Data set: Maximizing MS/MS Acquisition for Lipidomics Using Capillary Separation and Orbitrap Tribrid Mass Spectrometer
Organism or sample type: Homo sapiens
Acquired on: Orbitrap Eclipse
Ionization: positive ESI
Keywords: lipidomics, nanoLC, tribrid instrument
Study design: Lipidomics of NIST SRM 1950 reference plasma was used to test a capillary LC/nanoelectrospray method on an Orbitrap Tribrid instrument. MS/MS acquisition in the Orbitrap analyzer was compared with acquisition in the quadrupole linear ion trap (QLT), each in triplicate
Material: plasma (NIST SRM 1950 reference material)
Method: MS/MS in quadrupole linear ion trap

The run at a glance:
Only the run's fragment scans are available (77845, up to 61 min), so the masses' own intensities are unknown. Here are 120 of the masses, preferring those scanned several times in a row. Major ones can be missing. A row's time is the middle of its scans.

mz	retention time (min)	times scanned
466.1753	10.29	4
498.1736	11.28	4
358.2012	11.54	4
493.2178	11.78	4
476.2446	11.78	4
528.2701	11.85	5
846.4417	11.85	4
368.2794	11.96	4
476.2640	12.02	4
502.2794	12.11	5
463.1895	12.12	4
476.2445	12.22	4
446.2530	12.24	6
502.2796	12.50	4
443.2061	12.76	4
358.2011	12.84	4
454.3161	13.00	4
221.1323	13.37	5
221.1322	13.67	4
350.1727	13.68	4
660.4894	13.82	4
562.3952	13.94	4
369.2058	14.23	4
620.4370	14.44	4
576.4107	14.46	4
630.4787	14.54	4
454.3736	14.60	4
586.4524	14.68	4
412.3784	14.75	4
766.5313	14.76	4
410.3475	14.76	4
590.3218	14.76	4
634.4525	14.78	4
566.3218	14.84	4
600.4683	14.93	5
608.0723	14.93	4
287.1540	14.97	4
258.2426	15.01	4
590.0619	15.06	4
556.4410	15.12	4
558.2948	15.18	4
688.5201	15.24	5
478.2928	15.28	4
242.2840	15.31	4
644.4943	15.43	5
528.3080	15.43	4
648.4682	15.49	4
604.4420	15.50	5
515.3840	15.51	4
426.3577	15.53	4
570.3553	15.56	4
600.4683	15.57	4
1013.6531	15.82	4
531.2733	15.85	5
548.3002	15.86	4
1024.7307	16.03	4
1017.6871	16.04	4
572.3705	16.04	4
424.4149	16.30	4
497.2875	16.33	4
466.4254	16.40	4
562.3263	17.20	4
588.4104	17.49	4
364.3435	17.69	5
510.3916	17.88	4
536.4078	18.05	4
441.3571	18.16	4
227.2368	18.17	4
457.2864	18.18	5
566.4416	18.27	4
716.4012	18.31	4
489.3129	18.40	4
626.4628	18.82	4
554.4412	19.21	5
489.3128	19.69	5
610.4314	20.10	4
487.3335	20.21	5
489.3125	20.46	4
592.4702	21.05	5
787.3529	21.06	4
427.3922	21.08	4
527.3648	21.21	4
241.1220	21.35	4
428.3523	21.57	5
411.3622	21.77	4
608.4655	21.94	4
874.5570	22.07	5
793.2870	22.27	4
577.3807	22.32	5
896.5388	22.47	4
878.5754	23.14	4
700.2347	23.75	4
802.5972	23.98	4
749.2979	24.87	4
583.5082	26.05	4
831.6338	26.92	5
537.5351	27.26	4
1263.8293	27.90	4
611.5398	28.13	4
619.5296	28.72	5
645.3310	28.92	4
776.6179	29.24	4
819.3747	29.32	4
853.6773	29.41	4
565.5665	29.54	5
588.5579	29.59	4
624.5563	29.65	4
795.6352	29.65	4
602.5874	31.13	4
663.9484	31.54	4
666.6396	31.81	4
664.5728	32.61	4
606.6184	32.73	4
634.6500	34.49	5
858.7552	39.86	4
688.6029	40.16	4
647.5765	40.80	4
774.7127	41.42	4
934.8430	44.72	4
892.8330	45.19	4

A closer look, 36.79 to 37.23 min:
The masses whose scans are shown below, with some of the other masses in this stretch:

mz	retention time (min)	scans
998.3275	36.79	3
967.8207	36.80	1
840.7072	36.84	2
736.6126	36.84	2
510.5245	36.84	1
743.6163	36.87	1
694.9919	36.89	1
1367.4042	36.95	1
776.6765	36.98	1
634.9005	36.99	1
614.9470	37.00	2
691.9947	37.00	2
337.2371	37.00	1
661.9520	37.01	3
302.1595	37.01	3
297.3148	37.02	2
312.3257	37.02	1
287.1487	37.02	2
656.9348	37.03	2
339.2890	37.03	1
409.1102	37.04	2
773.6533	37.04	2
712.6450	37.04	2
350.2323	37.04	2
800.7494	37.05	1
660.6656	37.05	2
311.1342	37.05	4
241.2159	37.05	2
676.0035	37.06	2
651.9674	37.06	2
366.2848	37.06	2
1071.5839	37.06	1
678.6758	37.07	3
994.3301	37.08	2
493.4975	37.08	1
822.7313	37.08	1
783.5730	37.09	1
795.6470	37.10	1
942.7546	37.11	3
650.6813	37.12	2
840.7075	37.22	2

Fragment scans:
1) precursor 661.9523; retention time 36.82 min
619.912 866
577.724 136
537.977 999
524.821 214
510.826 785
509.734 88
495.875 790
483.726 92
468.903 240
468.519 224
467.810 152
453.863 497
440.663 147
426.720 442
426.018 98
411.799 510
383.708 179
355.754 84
Reads as inorganic or metal-containing ion. (p = 0.65)

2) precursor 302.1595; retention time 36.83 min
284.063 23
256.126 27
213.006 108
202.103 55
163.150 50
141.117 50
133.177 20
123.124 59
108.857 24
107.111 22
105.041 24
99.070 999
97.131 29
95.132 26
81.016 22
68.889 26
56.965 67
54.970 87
Ion formula C14H24NO6+; adduct and structure open. This scan alone may not settle the call. Some main peaks are unassigned, so the spectrum may be mixed.

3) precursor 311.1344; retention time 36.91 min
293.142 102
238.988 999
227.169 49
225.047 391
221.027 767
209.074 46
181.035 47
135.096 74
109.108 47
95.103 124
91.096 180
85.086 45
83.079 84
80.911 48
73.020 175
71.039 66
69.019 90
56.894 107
Reads as siloxane background ion. This scan alone may not settle the call. (p = 0.93)

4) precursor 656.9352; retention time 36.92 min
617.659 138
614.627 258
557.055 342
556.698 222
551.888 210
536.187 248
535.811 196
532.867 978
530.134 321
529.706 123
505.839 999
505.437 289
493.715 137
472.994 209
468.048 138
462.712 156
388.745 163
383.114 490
Reads as inorganic or metal-containing ion. (p = 0.65)

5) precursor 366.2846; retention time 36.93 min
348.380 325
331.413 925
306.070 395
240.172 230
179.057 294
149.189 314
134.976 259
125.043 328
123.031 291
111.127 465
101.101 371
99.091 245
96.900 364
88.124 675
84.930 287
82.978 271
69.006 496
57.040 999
Formula: undetermined. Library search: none.

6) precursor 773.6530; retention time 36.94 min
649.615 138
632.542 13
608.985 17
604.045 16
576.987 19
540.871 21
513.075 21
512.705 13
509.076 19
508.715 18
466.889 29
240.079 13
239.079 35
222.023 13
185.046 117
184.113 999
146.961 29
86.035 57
Best ion formula, uncertain: C44H90N2O6P+.

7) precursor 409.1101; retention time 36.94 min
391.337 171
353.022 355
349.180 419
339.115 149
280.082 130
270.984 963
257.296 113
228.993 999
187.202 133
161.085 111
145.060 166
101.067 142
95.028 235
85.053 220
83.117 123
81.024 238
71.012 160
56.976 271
Formula: undetermined. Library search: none.

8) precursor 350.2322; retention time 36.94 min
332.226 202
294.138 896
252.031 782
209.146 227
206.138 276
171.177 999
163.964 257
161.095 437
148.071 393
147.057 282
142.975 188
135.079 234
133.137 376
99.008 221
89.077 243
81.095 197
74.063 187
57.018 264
Best ion formula, uncertain: C20H32NO4+. Some main peaks are unassigned, so the spectrum may be mixed.

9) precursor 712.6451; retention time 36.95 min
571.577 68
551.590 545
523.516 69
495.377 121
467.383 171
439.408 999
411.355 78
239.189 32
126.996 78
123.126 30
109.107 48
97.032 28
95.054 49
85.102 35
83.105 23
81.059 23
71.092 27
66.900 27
Ion formula C43H86NO6+; adduct and structure open. This scan alone may not settle the call. Some main peaks are unassigned, so the spectrum may be mixed.

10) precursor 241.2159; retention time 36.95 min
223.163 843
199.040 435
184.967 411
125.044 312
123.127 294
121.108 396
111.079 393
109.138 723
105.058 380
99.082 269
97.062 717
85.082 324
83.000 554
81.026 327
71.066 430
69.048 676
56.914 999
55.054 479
Formula: undetermined. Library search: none.

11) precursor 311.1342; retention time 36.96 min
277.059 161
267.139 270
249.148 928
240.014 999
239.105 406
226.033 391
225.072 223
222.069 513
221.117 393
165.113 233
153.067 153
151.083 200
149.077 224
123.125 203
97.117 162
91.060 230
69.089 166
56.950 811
Reads as siloxane background ion. This scan alone may not settle the call. (p = 0.93)

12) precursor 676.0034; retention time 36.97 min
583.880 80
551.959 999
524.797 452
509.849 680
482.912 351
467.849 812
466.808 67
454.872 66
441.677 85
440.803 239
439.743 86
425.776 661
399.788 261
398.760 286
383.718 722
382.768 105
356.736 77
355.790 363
Reads as inorganic or metal-containing ion. (p = 0.65)

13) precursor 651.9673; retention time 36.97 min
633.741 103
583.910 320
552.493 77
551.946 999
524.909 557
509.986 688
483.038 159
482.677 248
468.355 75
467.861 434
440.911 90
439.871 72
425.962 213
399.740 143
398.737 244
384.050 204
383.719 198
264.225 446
Reads as inorganic or metal-containing ion. (p = 0.65)

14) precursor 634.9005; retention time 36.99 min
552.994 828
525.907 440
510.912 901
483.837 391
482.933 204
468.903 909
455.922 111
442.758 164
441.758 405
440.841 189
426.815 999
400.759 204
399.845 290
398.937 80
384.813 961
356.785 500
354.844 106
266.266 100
Reads as inorganic or metal-containing ion. (p = 0.65)

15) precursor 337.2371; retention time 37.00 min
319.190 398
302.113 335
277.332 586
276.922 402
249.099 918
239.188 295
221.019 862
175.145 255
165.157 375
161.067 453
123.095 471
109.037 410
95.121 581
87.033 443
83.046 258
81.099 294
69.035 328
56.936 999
Formula: undetermined. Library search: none.

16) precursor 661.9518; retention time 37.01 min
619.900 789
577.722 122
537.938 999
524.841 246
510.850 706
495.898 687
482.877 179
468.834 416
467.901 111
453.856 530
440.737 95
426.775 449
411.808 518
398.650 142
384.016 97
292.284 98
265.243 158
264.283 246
Reads as inorganic or metal-containing ion. (p = 0.65)

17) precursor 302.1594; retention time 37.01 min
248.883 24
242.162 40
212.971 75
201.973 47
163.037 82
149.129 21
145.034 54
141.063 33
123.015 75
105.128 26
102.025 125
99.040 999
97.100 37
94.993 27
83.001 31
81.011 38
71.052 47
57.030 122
Ion formula C14H24NO6+; adduct and structure open. This scan alone may not settle the call. Some main peaks are unassigned, so the spectrum may be mixed.

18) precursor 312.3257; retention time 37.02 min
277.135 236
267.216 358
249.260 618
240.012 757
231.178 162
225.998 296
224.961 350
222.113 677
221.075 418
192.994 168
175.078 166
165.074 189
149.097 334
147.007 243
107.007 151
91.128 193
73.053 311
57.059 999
Formula: undetermined. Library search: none.

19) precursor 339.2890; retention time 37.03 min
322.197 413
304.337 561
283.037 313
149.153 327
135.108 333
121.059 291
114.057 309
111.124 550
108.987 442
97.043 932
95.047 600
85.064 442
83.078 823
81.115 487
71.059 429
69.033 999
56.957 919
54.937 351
Best ion formula, uncertain: C21H39O3+. Possibly formed in the source. Some main peaks are unassigned, so the spectrum may be mixed.

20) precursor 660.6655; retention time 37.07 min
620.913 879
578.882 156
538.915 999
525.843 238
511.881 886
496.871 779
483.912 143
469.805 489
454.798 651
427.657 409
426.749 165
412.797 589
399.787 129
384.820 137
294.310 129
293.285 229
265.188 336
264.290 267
Ion formula C44H86NO2+; adduct and structure open. This scan alone may not settle the call. Some main peaks are unassigned, so the spectrum may be mixed.

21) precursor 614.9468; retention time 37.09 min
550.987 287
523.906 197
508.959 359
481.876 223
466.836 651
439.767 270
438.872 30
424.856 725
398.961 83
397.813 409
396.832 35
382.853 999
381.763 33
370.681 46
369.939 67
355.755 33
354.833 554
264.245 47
Reads as inorganic or metal-containing ion. (p = 0.65)

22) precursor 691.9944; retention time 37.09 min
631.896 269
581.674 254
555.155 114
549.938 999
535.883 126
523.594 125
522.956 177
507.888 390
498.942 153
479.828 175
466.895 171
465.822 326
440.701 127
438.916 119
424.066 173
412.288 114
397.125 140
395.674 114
Reads as inorganic or metal-containing ion. (p = 0.65)

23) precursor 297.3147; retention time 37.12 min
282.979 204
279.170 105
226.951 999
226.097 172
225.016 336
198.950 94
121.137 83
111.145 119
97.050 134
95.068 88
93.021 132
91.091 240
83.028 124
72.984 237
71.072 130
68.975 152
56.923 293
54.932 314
Formula: undetermined. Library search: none.

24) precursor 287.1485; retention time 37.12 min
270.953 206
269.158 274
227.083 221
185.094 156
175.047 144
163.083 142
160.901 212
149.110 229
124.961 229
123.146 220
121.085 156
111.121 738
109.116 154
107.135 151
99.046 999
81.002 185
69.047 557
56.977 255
Formula: undetermined. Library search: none.

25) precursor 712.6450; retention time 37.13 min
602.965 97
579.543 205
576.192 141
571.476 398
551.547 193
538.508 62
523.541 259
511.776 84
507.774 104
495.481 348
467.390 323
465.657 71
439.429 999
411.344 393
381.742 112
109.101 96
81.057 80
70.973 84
Best ion formula, uncertain: C43H86NO6+.

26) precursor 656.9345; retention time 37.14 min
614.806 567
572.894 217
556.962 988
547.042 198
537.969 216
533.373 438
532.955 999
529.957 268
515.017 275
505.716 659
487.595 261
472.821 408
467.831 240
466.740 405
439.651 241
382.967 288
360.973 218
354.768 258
Reads as inorganic or metal-containing ion. (p = 0.65)

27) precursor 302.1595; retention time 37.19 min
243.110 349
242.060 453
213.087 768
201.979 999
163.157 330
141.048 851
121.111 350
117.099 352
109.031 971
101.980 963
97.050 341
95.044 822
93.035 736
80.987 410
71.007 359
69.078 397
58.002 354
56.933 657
Ion formula C14H24NO6+; adduct and structure open. This scan alone may not settle the call. Some main peaks are unassigned, so the spectrum may be mixed.

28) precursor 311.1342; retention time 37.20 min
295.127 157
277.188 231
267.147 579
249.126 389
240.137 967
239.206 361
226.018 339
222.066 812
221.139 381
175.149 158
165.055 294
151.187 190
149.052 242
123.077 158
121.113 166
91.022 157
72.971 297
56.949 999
Reads as siloxane background ion. This scan alone may not settle the call. (p = 0.93)

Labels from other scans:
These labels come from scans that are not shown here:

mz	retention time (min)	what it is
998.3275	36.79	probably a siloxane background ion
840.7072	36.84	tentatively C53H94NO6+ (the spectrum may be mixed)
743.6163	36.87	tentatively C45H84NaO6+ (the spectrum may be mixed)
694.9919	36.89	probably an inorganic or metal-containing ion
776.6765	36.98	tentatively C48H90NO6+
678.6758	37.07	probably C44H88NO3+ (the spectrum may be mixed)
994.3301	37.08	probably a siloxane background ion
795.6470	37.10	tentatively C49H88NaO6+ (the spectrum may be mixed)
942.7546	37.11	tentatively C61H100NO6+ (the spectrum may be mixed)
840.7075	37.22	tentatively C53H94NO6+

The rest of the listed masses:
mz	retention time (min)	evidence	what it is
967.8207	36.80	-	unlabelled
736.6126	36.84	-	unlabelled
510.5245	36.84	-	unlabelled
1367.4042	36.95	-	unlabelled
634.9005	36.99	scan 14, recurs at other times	probably an inorganic or metal-containing ion (perhaps background, or a peak's tail)
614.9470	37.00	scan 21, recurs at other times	probably an inorganic or metal-containing ion (perhaps background, or a peak's tail)
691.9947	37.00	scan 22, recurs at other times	probably an inorganic or metal-containing ion (perhaps background, or a peak's tail)
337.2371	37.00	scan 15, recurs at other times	unlabelled (perhaps background, or a peak's tail)
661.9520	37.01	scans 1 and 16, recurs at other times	probably an inorganic or metal-containing ion (perhaps background, or a peak's tail)
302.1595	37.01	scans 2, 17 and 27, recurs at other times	probably C14H24NO6+ (the spectrum may be mixed) (perhaps background, or a peak's tail)
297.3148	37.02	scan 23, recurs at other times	unlabelled (perhaps background, or a peak's tail)
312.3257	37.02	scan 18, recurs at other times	unlabelled (perhaps background, or a peak's tail)
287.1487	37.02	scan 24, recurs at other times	unlabelled (perhaps background, or a peak's tail)
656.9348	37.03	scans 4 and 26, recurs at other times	probably an inorganic or metal-containing ion (perhaps background, or a peak's tail)
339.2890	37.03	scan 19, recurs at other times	tentatively C21H39O3+ (the spectrum may be mixed) (perhaps background, or a peak's tail)
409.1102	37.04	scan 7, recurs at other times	unlabelled (perhaps background, or a peak's tail)
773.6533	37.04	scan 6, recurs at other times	tentatively C44H90N2O6P+ (perhaps background, or a peak's tail)
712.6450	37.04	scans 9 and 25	probably C43H86NO6+ (the spectrum may be mixed)
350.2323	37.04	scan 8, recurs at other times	tentatively C20H32NO4+ (the spectrum may be mixed) (perhaps background, or a peak's tail)
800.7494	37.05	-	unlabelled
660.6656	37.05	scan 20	probably C44H86NO2+ (the spectrum may be mixed)
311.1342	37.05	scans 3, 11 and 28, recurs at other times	probably a siloxane background ion (perhaps background, or a peak's tail)
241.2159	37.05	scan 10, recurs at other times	unlabelled (perhaps background, or a peak's tail)
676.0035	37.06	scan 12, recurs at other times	probably an inorganic or metal-containing ion (perhaps background, or a peak's tail)
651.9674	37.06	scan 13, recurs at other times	probably an inorganic or metal-containing ion (perhaps background, or a peak's tail)
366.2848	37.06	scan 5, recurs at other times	unlabelled (perhaps background, or a peak's tail)
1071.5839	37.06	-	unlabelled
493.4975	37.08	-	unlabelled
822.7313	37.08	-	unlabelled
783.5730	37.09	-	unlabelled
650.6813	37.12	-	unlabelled